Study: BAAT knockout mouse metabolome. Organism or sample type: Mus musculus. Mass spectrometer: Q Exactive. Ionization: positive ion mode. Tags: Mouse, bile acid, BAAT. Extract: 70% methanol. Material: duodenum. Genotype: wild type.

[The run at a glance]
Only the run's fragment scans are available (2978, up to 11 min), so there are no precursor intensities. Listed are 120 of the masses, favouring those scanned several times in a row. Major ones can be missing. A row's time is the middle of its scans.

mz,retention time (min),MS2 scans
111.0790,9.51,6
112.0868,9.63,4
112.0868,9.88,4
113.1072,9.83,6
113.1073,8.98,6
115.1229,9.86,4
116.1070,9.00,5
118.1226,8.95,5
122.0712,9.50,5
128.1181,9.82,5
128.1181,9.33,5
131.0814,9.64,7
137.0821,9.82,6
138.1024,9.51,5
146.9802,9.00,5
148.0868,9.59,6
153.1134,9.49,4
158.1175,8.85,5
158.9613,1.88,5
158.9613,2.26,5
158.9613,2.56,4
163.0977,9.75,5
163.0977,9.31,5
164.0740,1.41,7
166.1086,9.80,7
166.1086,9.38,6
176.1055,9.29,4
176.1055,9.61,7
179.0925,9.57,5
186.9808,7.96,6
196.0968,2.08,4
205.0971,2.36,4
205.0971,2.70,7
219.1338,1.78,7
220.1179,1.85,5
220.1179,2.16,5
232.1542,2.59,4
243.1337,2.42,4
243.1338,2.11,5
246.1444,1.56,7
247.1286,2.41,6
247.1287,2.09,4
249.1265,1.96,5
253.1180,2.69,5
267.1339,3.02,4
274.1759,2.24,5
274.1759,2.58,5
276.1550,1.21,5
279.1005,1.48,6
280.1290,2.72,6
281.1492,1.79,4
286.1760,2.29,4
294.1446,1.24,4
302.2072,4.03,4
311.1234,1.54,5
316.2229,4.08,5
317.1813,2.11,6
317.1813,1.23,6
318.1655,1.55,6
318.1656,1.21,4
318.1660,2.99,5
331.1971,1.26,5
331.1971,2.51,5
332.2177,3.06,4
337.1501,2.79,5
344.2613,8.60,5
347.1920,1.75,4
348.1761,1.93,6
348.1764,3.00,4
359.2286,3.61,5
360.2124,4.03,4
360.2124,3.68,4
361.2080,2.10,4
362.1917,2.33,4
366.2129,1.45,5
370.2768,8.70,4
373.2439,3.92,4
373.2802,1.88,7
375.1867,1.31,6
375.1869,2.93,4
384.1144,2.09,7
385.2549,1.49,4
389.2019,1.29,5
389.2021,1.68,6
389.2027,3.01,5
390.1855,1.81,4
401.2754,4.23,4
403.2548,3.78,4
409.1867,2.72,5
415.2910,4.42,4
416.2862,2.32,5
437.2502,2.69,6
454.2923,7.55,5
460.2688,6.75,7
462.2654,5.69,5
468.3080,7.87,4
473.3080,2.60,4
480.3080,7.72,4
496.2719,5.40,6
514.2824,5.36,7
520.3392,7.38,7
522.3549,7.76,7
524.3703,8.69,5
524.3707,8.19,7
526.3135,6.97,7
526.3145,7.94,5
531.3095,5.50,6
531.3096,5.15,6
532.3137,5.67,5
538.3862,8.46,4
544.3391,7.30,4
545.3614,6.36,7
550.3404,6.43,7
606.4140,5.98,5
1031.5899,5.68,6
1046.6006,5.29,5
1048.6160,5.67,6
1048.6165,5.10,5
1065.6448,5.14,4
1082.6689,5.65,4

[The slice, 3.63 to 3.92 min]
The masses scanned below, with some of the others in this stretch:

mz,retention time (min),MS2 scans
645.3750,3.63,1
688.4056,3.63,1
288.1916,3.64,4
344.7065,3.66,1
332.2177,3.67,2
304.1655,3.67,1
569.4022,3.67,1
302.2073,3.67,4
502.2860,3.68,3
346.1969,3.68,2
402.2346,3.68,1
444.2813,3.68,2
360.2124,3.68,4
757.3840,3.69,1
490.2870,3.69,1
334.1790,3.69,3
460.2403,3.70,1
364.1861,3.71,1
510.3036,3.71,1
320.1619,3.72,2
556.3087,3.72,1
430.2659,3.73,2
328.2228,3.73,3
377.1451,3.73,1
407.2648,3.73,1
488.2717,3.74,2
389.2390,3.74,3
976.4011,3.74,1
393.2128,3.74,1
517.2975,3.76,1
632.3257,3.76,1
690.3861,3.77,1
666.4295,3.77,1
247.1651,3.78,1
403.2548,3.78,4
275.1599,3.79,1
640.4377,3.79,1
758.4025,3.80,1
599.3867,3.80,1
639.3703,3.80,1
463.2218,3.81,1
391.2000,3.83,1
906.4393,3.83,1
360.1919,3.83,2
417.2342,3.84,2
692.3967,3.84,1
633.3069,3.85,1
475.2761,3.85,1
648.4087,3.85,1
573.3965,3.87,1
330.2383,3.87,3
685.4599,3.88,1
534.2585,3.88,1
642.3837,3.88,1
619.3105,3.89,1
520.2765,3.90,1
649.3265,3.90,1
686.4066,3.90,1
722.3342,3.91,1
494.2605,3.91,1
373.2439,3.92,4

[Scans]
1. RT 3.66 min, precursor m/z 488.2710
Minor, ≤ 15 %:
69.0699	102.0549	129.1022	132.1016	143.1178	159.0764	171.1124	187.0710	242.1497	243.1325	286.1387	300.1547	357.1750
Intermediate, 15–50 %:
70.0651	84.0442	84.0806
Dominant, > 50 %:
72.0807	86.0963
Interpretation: Likely formula C21H37N5O8 ([M+H]+, ion C21H38N5O8+). (p = 0.93).
Peaks: m/z 69.0699 C5H9+; m/z 70.0651 C4H8N+; m/z 72.0807 C4H10N+; m/z 84.0442 C4H6NO+; m/z 84.0806 C5H10N+; m/z 86.0963 C5H12N+; m/z 102.0549 C4H8NO2+; m/z 129.1022 C6H13N2O+; m/z 132.1016 C6H14NO2+; m/z 143.1178 C7H15N2O+; m/z 159.0764 C6H11N2O3+; m/z 171.1124 C8H15N2O2+; m/z 187.0710 C7H11N2O4+; m/z 242.1497 C11H20N3O3+; m/z 286.1387 C12H20N3O5+; m/z 300.1547 C13H22N3O5+

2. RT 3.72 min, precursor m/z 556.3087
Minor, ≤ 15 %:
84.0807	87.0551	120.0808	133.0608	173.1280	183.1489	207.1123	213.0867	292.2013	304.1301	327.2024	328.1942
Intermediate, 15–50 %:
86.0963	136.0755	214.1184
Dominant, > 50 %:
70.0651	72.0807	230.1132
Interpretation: Likely formula C24H41N7O8 ([M+H]+, ion C24H42N7O8+). (p = 0.96). Class: Polypeptides.
Peaks: m/z 70.0651 C4H8N+; m/z 72.0807 C4H10N+; m/z 84.0807 C5H10N+; m/z 86.0963 C5H12N+; m/z 87.0551 C3H7N2O+; m/z 120.0808 C8H10N+; m/z 133.0608 C4H9N2O3+; m/z 136.0755 C8H10NO+; m/z 173.1280 C8H17N2O2+; m/z 183.1489 C10H19N2O+; m/z 207.1123 C11H15N2O2+; m/z 213.0867 C9H13N2O4+; m/z 214.1184 C9H16N3O3+; m/z 230.1132 C9H16N3O4+; m/z 292.2013 C16H26N3O2+; m/z 304.1301 C16H14N7+; m/z 327.2024 C15H27N4O4+; m/z 328.1942 C9H26N7O6+

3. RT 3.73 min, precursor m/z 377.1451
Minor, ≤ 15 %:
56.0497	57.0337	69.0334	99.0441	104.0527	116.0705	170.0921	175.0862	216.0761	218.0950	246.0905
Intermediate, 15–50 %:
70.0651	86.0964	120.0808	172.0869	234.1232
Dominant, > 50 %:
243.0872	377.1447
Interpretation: Likely Riboflavin, Cc1cc2nc3c(=O)[nH]c(=O)nc-3n(CC(O)C(O)C(O)CO)c2cc1C (C17H20N4O6, [M+H]+). (p = 0.85). Class: Pteridines and derivatives.
Peaks: m/z 56.0497 C3H6N+; m/z 57.0337 C3H5O+; m/z 69.0334 C4H5O+; m/z 70.0651 C4H8N+; m/z 86.0964 C5H12N+; m/z 99.0441 C5H7O2+; m/z 116.0705 C5H10NO2+; m/z 120.0808 C8H10N+; m/z 170.0921 C7H12N3O2+; m/z 172.0869 C10H10N3+; m/z 175.0862 C10H11N2O+; m/z 216.0761 C11H10N3O2+; m/z 234.1232 C12H16N3O2+; m/z 243.0872 C12H11N4O2+ (piece *n1c2nc(=O)[nH]c(=O)c-2nc2cc(C)c(C)cc21); m/z 246.0905 C15H10N4+•; m/z 377.1447 C17H21N4O6+ precursor
Structure candidates for C17H20N4O6 [M+H]+, most likely first: Riboflavin, Cc1cc2nc3c(=O)[nH]c(=O)nc-3n(CC(O)C(O)C(O)CO)c2cc1C, p=85%; other, p=15%

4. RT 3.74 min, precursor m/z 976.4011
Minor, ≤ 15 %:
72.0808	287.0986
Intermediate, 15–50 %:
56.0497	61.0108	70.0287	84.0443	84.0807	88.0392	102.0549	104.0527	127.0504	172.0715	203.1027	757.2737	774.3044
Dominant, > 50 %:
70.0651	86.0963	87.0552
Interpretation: By mass alone: 172.0715 C6H10N3O3+, 127.0504 C5H7N2O2+, 102.0549 C4H8NO2+, 88.0392 C3H6NO2+, 87.0552 C3H7N2O+, 86.0963 C5H12N+, 84.0807 C5H10N+, 84.0443 C4H6NO+, 72.0808 C4H10N+, 70.0651 C4H8N+, 70.0287 C3H4NO+, 56.0497 C3H6N+. Possible markers: 86.0963 (leucine or isoleucine immonium), 84.0807 (lysine or pipecolate immonium), 84.0443 (glutamate or glutamine fragment). No formula scored well. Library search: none.

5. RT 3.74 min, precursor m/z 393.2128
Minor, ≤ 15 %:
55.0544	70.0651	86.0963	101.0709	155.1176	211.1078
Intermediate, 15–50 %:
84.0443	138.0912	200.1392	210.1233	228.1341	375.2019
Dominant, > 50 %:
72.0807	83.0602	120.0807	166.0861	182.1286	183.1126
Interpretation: [M+H]+ of C19H28N4O5; a weak lead is Gln-Val-Phe, CC(C)C(NC(=O)C(N)CCC(N)=O)C(=O)NC(Cc1ccccc1)C(=O)O or something close to it. (p = 0.52). Class: Polypeptides.
Peaks: m/z 55.0544 C4H7+; m/z 70.0651 C4H8N+; m/z 72.0807 C4H10N+; m/z 83.0602 C4H7N2+; m/z 84.0443 C4H6NO+; m/z 86.0963 C5H12N+; m/z 101.0709 C4H9N2O+; m/z 120.0807 C8H10N+; m/z 138.0912 C8H12NO+; m/z 155.1176 C8H15N2O+; m/z 166.0861 C9H12NO2+; m/z 182.1286 C9H16N3O+; m/z 183.1126 C9H15N2O2+; m/z 200.1392 C9H18N3O2+; m/z 210.1233 C10H16N3O2+; m/z 211.1078 C10H15N2O3+; m/z 228.1341 C10H18N3O3+; m/z 375.2019 C19H27N4O4+

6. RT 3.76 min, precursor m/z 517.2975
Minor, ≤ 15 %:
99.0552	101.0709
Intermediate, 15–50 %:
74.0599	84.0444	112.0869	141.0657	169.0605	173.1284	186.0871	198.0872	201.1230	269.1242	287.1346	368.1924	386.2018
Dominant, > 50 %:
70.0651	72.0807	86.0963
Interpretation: Likely formula C22H40N6O8 ([M+H]+, ion C22H41N6O8+). (p = 0.97). Class: Carboxylic acids and derivatives.
Peaks: m/z 70.0651 C4H8N+; m/z 72.0807 C4H10N+; m/z 74.0599 C3H8NO+; m/z 84.0444 C4H6NO+; m/z 86.0963 C5H12N+; m/z 99.0552 C4H7N2O+; m/z 101.0709 C4H9N2O+; m/z 112.0869 C5H10N3+; m/z 141.0657 C6H9N2O2+; m/z 169.0605 C7H9N2O3+; m/z 173.1284 C8H17N2O2+; m/z 186.0871 C7H12N3O3+; m/z 198.0872 C8H12N3O3+; m/z 201.1230 C9H17N2O3+; m/z 269.1242 C11H17N4O4+; m/z 287.1346 C11H19N4O5+; m/z 368.1924 C16H26N5O5+; m/z 386.2018 C16H28N5O6+

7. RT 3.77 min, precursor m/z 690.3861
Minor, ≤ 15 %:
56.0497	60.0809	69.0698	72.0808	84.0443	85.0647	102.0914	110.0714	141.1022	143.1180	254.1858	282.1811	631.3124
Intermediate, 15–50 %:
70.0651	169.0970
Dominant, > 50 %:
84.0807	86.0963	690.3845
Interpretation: Neutral losses: C3H9N to 631.3124. By mass alone: 169.0970 C8H13N2O2+, 143.1180 C7H15N2O+, 141.1022 C7H13N2O+, 86.0963 C5H12N+, 85.0647 C5H9O+, 84.0807 C5H10N+, 72.0808 C4H10N+, 70.0651 C4H8N+, 69.0698 C5H9+, 60.0809 C3H10N+, 56.0497 C3H6N+. Possible markers: 86.0963 (leucine or isoleucine immonium), 84.0807 (lysine or pipecolate immonium), 70.0651 (proline immonium). No formula scored well. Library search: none.

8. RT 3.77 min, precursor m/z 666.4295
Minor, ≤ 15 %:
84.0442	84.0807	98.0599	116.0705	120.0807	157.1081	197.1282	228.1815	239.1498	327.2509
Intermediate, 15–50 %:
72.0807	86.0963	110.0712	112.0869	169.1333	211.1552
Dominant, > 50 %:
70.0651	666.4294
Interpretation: By mass alone: 169.1333 C9H17N2O+, 157.1081 C6H13N4O+, 120.0807 C8H10N+, 116.0705 C5H10NO2+, 112.0869 C5H10N3+, 110.0712 C5H8N3+, 98.0599 C5H8NO+, 86.0963 C5H12N+, 84.0807 C5H10N+, 84.0442 C4H6NO+, 72.0807 C4H10N+, 70.0651 C4H8N+. Possible markers: 110.0712 (histidine immonium), 86.0963 (leucine or isoleucine immonium), 70.0651 (proline immonium). No formula scored well. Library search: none.

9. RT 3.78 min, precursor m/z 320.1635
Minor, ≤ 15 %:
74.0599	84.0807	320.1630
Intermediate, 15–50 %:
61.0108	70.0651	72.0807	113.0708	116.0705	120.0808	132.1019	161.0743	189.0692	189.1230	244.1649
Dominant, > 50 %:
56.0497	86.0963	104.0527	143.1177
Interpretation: Likely formula C13H25N3O4S ([M+H]+, ion C13H26N3O4S+). (p = 0.99). Class: Carboxylic acids and derivatives.
Peaks: m/z 56.0497 C3H6N+; m/z 61.0108 C2H5S+; m/z 70.0651 C4H8N+; m/z 72.0807 C4H10N+; m/z 74.0599 C3H8NO+; m/z 84.0807 C5H10N+; m/z 86.0963 C5H12N+; m/z 104.0527 C4H10NS+; m/z 113.0708 C5H9N2O+; m/z 116.0705 C5H10NO2+; m/z 120.0808 C8H10N+; m/z 132.1019 C6H14NO2+; m/z 143.1177 C7H15N2O+; m/z 161.0743 C6H13N2OS+; m/z 189.0692 C7H13N2O2S+; m/z 189.1230 C8H17N2O3+; m/z 244.1649 C11H22N3O3+; m/z 320.1630 C13H26N3O4S+ precursor

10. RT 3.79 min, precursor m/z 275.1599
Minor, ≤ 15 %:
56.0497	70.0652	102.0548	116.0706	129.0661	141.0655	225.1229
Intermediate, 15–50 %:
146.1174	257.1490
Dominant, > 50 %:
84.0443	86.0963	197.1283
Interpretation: Likely formula C12H22N2O5 ([M+H]+, ion C12H23N2O5+). (p = 0.99). Class: Carboxylic acids and derivatives.
Peaks: m/z 56.0497 C3H6N+; m/z 84.0443 C4H6NO+; m/z 86.0963 C5H12N+; m/z 102.0548 C4H8NO2+; m/z 116.0706 C5H10NO2+; m/z 129.0661 C5H9N2O2+; m/z 146.1174 C7H16NO2+; m/z 197.1283 C10H17N2O2+; m/z 225.1229 C11H17N2O3+; m/z 257.1490 C12H21N2O4+
Structure candidates for C12H22N2O5 [M+H]+, most likely first: COC(=O)C(CC(C)C)NC(=O)C(N)CCC(=O)O (in silico), p=18%; other, p=82%

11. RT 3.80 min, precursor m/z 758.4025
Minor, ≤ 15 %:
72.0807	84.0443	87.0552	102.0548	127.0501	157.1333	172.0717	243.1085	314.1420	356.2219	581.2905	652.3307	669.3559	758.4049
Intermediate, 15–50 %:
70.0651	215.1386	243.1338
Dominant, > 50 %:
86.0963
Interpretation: Likely formula C32H55N9O12 ([M+H]+, ion C32H56N9O12+). (p = 0.82).
Peaks: m/z 70.0651 C4H8N+; m/z 72.0807 C4H10N+; m/z 84.0443 C4H6NO+; m/z 86.0963 C5H12N+; m/z 87.0552 C3H7N2O+; m/z 102.0548 C4H8NO2+; m/z 127.0501 C5H7N2O2+; m/z 157.1333 C8H17N2O+; m/z 172.0717 C6H10N3O3+; m/z 215.1386 C10H19N2O3+; m/z 243.1085 C9H15N4O4+; m/z 243.1338 C11H19N2O4+; m/z 314.1420 C7H20N7O7+; m/z 356.2219 C22H30NO3+; m/z 669.3559 C29H49N8O10+; m/z 758.4049 C32H56N9O12+ precursor

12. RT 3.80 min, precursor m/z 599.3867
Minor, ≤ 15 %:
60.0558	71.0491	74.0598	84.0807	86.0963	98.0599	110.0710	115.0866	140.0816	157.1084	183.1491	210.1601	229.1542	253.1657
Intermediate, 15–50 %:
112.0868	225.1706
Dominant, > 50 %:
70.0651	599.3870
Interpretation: Ion formula C27H51N8O7+; adduct and structure open. (p = 0.93).
Peaks: m/z 70.0651 C4H8N+; m/z 86.0963 C5H12N+; m/z 112.0868 C5H10N3+; m/z 115.0866 C5H11N2O+; m/z 140.0816 C6H10N3O+; m/z 157.1084 C6H13N4O+; m/z 183.1491 C10H19N2O+; m/z 225.1706 C11H21N4O+; m/z 229.1542 C11H21N2O3+; m/z 253.1657 C12H21N4O2+; m/z 599.3870 C27H51N8O7+ precursor

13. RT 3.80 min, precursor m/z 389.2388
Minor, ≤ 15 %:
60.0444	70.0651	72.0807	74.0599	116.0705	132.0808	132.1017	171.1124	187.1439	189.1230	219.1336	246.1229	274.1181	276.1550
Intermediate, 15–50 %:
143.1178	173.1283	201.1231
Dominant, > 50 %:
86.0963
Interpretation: Likely formula C17H32N4O6 ([M+H]+, ion C17H33N4O6+). (p = 0.96). Class: Polypeptides.
Peaks: m/z 60.0444 C2H6NO+; m/z 70.0651 C4H8N+; m/z 72.0807 C4H10N+; m/z 74.0599 C3H8NO+; m/z 86.0963 C5H12N+; m/z 116.0705 C5H10NO2+; m/z 132.0808 C9H10N+; m/z 132.1017 C6H14NO2+; m/z 143.1178 C7H15N2O+; m/z 171.1124 C8H15N2O2+; m/z 173.1283 C8H17N2O2+; m/z 187.1439 C9H19N2O2+; m/z 189.1230 C8H17N2O3+; m/z 201.1231 C9H17N2O3+; m/z 219.1336 C9H19N2O4+; m/z 276.1550 C11H22N3O5+

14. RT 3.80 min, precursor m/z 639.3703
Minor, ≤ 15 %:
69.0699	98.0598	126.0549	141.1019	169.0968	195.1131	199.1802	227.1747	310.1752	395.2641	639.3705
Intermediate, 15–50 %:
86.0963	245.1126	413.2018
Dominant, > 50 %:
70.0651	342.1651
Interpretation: Likely formula C30H50N6O9 ([M+H]+, ion C30H51N6O9+). (p = 0.98). Class: Polypeptides.
Peaks: m/z 70.0651 C4H8N+; m/z 86.0963 C5H12N+; m/z 98.0598 C5H8NO+; m/z 126.0549 C6H8NO2+; m/z 141.1019 C7H13N2O+; m/z 169.0968 C8H13N2O2+; m/z 199.1802 C11H23N2O+; m/z 245.1126 C10H17N2O5+; m/z 342.1651 C15H24N3O6+; m/z 413.2018 C18H29N4O7+; m/z 639.3705 C30H51N6O9+ precursor
Structure candidates for C30H50N6O9 [M+H]+, most likely first: CCC(C)C(N)C(=O)NC(C(=O)NC(C)C(=O)N1CCCC1C(=O)N1CCCC1C(=O)NC(CCC(=O)O)C(=O)O)C(C)CC (in silico), p=8%; CCC(C)C(N)C(=O)NC(CC(C)C)C(=O)NC(C)C(=O)N1CCCC1C(=O)N1CCCC1C(=O)NC(CCC(=O)O)C(=O)O (in silico), p=3%; other, p=89%

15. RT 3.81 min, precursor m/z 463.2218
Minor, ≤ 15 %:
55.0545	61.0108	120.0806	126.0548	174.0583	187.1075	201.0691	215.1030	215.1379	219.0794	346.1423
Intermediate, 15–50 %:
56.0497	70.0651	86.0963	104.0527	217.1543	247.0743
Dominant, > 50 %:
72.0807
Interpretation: By mass alone: 126.0548 C6H8NO2+, 86.0963 C5H12N+, 72.0807 C4H10N+, 70.0651 C4H8N+, 56.0497 C3H6N+, 55.0545 C4H7+. Possible markers: 86.0963 (leucine or isoleucine immonium), 70.0651 (proline immonium). Ranked ion formulas (unconfirmed): C19H35N4O7S+ 0.48. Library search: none.

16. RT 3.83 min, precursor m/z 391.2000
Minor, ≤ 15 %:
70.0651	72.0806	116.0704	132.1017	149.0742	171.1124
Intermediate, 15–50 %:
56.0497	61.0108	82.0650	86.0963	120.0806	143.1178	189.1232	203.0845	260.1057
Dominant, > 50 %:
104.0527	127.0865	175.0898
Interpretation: Likely formula C16H30N4O5S ([M+H]+, ion C16H31N4O5S+). (p = 0.99). Class: Polypeptides.
Peaks: m/z 56.0497 C3H6N+; m/z 61.0108 C2H5S+; m/z 70.0651 C4H8N+; m/z 72.0806 C4H10N+; m/z 82.0650 C5H8N+; m/z 86.0963 C5H12N+; m/z 104.0527 C4H10NS+; m/z 116.0704 C5H10NO2+; m/z 120.0806 C8H10N+; m/z 127.0865 C6H11N2O+; m/z 132.1017 C6H14NO2+; m/z 143.1178 C7H15N2O+; m/z 149.0742 C5H13N2OS+; m/z 171.1124 C8H15N2O2+; m/z 175.0898 C7H15N2OS+; m/z 189.1232 C8H17N2O3+; m/z 260.1057 C10H18N3O3S+

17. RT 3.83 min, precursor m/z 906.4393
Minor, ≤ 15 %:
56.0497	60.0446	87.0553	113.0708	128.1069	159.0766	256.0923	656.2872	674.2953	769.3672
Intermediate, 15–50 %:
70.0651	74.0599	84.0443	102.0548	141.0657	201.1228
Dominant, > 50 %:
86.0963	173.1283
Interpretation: Likely formula C37H63N9O17 ([M+H]+, ion C37H64N9O17+). (p = 0.75).
Peaks: m/z 56.0497 C3H6N+; m/z 60.0446 C2H6NO+; m/z 70.0651 C4H8N+; m/z 74.0599 C3H8NO+; m/z 84.0443 C4H6NO+; m/z 86.0963 C5H12N+; m/z 87.0553 C3H7N2O+; m/z 102.0548 C4H8NO2+; m/z 113.0708 C5H9N2O+; m/z 128.1069 C7H14NO+; m/z 141.0657 C6H9N2O2+; m/z 159.0766 C6H11N2O3+; m/z 173.1283 C8H17N2O2+; m/z 201.1228 C9H17N2O3+; m/z 256.0923 C10H14N3O5+

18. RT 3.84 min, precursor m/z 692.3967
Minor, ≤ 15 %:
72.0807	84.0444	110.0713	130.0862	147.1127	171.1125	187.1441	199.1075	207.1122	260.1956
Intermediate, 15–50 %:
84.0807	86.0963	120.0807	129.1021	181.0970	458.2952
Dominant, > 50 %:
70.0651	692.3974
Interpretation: Likely formula C33H53N7O9 ([M+H]+, ion C33H54N7O9+). (p = 0.94). Class: Polypeptides.
Peaks: m/z 70.0651 C4H8N+; m/z 72.0807 C4H10N+; m/z 84.0444 C4H6NO+; m/z 84.0807 C5H10N+; m/z 86.0963 C5H12N+; m/z 110.0713 C5H8N3+; m/z 120.0807 C8H10N+; m/z 129.1021 C6H13N2O+; m/z 130.0862 C6H12NO2+; m/z 147.1127 C6H15N2O2+; m/z 171.1125 C8H15N2O2+; m/z 181.0970 C9H13N2O2+; m/z 187.1441 C9H19N2O2+; m/z 199.1075 C9H15N2O3+; m/z 207.1122 C11H15N2O2+; m/z 458.2952 C21H40N5O6+; m/z 692.3974 C33H54N7O9+ precursor
Structure candidates for C33H53N7O9 [M+H]+, most likely first: CC(C)CC(NC(=O)C(NC(=O)C1CCCN1C(=O)C(Cc1ccccc1)NC(=O)C(N)CO)C(C)O)C(=O)NC(CCCCN)C(=O)O (in silico), p=11%; other, p=89%

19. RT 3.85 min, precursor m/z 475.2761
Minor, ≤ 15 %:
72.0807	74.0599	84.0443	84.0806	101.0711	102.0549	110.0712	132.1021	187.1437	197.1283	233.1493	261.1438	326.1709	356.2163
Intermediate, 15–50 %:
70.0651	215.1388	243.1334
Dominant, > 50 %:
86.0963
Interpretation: Likely formula C21H38N4O8 ([M+H]+, ion C21H39N4O8+). (p = 0.86).
Peaks: m/z 70.0651 C4H8N+; m/z 72.0807 C4H10N+; m/z 74.0599 C3H8NO+; m/z 84.0443 C4H6NO+; m/z 86.0963 C5H12N+; m/z 102.0549 C4H8NO2+; m/z 187.1437 C9H19N2O2+; m/z 197.1283 C10H17N2O2+; m/z 215.1388 C10H19N2O3+; m/z 233.1493 C10H21N2O4+; m/z 243.1334 C11H19N2O4+; m/z 261.1438 C11H21N2O5+

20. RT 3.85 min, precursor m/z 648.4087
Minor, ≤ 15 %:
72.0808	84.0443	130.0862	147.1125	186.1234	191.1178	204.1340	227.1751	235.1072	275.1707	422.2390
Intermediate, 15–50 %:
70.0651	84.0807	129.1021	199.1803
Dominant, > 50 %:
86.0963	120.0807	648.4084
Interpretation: [M+H]+ of C32H53N7O7; a weak lead is CCC(C)C(NC(=O)C(N)CC(C)C)C(=O)NC(Cc1ccccc1)C(=O)NC(C)C(=O)NCC(=O)NC(CCCCN)C(=O)O or something close to it. (p = 0.56).
Peaks: m/z 70.0651 C4H8N+; m/z 72.0808 C4H10N+; m/z 84.0443 C4H6NO+; m/z 84.0807 C5H10N+; m/z 86.0963 C5H12N+; m/z 120.0807 C8H10N+; m/z 129.1021 C6H13N2O+; m/z 130.0862 C6H12NO2+; m/z 147.1125 C6H15N2O2+; m/z 186.1234 C8H16N3O2+; m/z 191.1178 C11H15N2O+; m/z 199.1803 C11H23N2O+; m/z 204.1340 C8H18N3O3+; m/z 227.1751 C12H23N2O2+; m/z 235.1072 C12H15N2O3+; m/z 275.1707 C11H23N4O4+; m/z 422.2390 C20H32N5O5+; m/z 648.4084 C32H54N7O7+ precursor

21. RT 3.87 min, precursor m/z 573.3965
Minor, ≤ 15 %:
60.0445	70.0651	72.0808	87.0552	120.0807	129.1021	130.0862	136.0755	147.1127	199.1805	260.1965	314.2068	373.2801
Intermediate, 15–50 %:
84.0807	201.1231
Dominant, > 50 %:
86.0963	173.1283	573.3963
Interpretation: Likely formula C27H52N6O7 ([M+H]+, ion C27H53N6O7+). (p = 0.97). Class: Carboxylic acids and derivatives.
Peaks: m/z 60.0445 C2H6NO+; m/z 70.0651 C4H8N+; m/z 72.0808 C4H10N+; m/z 84.0807 C5H10N+; m/z 86.0963 C5H12N+; m/z 87.0552 C3H7N2O+; m/z 129.1021 C6H13N2O+; m/z 130.0862 C6H12NO2+; m/z 147.1127 C6H15N2O2+; m/z 173.1283 C8H17N2O2+; m/z 201.1231 C9H17N2O3+; m/z 260.1965 C12H26N3O3+; m/z 314.2068 C15H28N3O4+; m/z 573.3963 C27H53N6O7+ precursor

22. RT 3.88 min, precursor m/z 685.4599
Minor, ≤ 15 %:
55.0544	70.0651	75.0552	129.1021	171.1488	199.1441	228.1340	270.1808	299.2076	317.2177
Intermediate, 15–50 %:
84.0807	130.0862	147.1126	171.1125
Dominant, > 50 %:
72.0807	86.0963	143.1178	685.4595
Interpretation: Likely formula C32H60N8O8 ([M+H]+, ion C32H61N8O8+). (p = 0.80).
Peaks: m/z 55.0544 C4H7+; m/z 70.0651 C4H8N+; m/z 72.0807 C4H10N+; m/z 75.0552 C2H7N2O+; m/z 84.0807 C5H10N+; m/z 86.0963 C5H12N+; m/z 129.1021 C6H13N2O+; m/z 130.0862 C6H12NO2+; m/z 143.1178 C7H15N2O+; m/z 147.1126 C6H15N2O2+; m/z 171.1125 C8H15N2O2+; m/z 171.1488 C9H19N2O+; m/z 199.1441 C10H19N2O2+; m/z 228.1340 C10H18N3O3+; m/z 270.1808 C13H24N3O3+; m/z 299.2076 C14H27N4O3+; m/z 317.2177 C14H29N4O4+; m/z 685.4595 C32H61N8O8+ precursor

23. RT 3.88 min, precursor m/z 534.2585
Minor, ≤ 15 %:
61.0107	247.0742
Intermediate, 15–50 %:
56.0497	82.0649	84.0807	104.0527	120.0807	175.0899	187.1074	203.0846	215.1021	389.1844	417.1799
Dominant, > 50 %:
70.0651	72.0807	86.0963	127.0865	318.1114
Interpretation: Likely formula C22H39N5O8S ([M+H]+, ion C22H40N5O8S+). (p = 0.99). Class: Carboxylic acids and derivatives.
Peaks: m/z 56.0497 C3H6N+; m/z 61.0107 C2H5S+; m/z 70.0651 C4H8N+; m/z 72.0807 C4H10N+; m/z 82.0649 C5H8N+; m/z 84.0807 C5H10N+; m/z 86.0963 C5H12N+; m/z 104.0527 C4H10NS+; m/z 120.0807 C8H10N+; m/z 127.0865 C6H11N2O+; m/z 175.0899 C7H15N2OS+; m/z 187.1074 C8H15N2O3+; m/z 215.1021 C9H15N2O4+; m/z 318.1114 C12H20N3O5S+; m/z 389.1844 C16H29N4O5S+; m/z 417.1799 C17H29N4O6S+
Structure candidates for C22H39N5O8S [M+H]+, most likely first: CSCCC(NC(=O)C(C)N)C(=O)NC(CC(=O)O)C(=O)NC(C(=O)NC(C(=O)O)C(C)C)C(C)C (in silico), p=17%; other, p=83%

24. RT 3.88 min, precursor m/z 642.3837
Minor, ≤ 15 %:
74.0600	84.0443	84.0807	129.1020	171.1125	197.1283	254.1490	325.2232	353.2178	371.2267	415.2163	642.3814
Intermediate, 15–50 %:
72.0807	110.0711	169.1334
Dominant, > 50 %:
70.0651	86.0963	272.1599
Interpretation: By mass alone: 171.1125 C8H15N2O2+, 169.1334 C9H17N2O+, 129.1020 C6H13N2O+, 110.0711 C5H8N3+, 86.0963 C5H12N+, 84.0807 C5H10N+, 84.0443 C4H6NO+, 74.0600 C3H8NO+, 72.0807 C4H10N+, 70.0651 C4H8N+. Possible markers: 110.0711 (histidine immonium), 86.0963 (leucine or isoleucine immonium), 70.0651 (proline immonium). No formula scored well. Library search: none.

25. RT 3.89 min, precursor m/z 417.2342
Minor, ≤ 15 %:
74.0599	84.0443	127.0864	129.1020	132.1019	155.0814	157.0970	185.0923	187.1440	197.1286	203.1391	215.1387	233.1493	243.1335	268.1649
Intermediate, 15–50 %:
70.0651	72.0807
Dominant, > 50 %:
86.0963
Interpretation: Likely formula C18H32N4O7 ([M+H]+, ion C18H33N4O7+). (p = 0.93).
Peaks: m/z 70.0651 C4H8N+; m/z 72.0807 C4H10N+; m/z 74.0599 C3H8NO+; m/z 84.0443 C4H6NO+; m/z 86.0963 C5H12N+; m/z 127.0864 C6H11N2O+; m/z 129.1020 C6H13N2O+; m/z 132.1019 C6H14NO2+; m/z 155.0814 C7H11N2O2+; m/z 157.0970 C7H13N2O2+; m/z 185.0923 C8H13N2O3+; m/z 187.1440 C9H19N2O2+; m/z 197.1286 C10H17N2O2+; m/z 203.1391 C9H19N2O3+; m/z 215.1387 C10H19N2O3+; m/z 233.1493 C10H21N2O4+; m/z 243.1335 C11H19N2O4+; m/z 268.1649 C13H22N3O3+

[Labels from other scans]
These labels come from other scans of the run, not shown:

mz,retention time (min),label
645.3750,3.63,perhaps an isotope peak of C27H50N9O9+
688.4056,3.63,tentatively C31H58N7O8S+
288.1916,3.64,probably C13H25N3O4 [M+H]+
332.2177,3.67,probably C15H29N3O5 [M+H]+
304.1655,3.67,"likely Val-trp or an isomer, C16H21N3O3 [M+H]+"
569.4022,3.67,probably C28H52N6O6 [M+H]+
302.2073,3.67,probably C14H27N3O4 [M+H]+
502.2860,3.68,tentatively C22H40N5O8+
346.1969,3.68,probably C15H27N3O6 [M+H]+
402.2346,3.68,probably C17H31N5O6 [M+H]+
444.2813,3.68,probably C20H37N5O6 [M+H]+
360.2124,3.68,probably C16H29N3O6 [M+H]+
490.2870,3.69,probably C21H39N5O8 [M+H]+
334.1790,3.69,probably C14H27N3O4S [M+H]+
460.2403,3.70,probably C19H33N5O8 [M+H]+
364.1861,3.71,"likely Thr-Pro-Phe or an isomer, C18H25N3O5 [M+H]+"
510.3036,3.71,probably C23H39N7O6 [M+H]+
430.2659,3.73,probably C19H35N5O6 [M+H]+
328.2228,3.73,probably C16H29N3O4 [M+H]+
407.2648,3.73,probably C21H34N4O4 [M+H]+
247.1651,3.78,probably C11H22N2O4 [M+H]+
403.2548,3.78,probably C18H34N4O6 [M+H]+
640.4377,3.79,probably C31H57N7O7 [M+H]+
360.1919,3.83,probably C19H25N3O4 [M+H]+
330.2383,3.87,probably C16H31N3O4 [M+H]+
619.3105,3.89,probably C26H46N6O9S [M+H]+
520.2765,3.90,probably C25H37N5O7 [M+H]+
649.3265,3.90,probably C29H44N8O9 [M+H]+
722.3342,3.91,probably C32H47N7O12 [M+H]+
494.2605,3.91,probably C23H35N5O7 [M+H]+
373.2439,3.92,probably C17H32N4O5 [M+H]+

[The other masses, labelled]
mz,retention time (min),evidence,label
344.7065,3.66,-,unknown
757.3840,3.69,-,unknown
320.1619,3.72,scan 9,probably C13H25N3O4S [M+H]+
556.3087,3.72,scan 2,probably C24H41N7O8 [M+H]+
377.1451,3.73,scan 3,"likely Riboflavin, C17H20N4O6 [M+H]+"
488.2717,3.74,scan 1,probably C21H37N5O8 [M+H]+
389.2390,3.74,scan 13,probably C17H32N4O6 [M+H]+
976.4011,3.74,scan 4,unknown
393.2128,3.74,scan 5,"tentatively Gln-Val-Phe or an isomer, C19H28N4O5 [M+H]+"
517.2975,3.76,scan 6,probably C22H40N6O8 [M+H]+
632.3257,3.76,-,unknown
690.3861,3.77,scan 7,unknown
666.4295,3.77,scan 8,unknown
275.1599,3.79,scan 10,probably C12H22N2O5 [M+H]+
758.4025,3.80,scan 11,probably C32H55N9O12 [M+H]+
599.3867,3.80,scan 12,C27H51N8O7+
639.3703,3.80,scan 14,probably C30H50N6O9 [M+H]+
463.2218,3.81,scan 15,unknown
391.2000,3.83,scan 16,probably C16H30N4O5S [M+H]+
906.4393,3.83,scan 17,probably C37H63N9O17 [M+H]+
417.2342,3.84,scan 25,probably C18H32N4O7 [M+H]+
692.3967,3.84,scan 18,probably C33H53N7O9 [M+H]+
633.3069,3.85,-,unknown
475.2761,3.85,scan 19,probably C21H38N4O8 [M+H]+
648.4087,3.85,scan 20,"tentatively CCC(C)C(NC(=O)C(N)CC(C)C)C(=O)NC(Cc1ccccc1)C(=O)NC(C)C(=O)NCC(=O)NC(CCCCN)C(=O)O or an isomer, C32H53N7O7 [M+H]+"
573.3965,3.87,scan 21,probably C27H52N6O7 [M+H]+
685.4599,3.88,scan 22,probably C32H60N8O8 [M+H]+
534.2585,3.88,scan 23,probably C22H39N5O8S [M+H]+
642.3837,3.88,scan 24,unknown
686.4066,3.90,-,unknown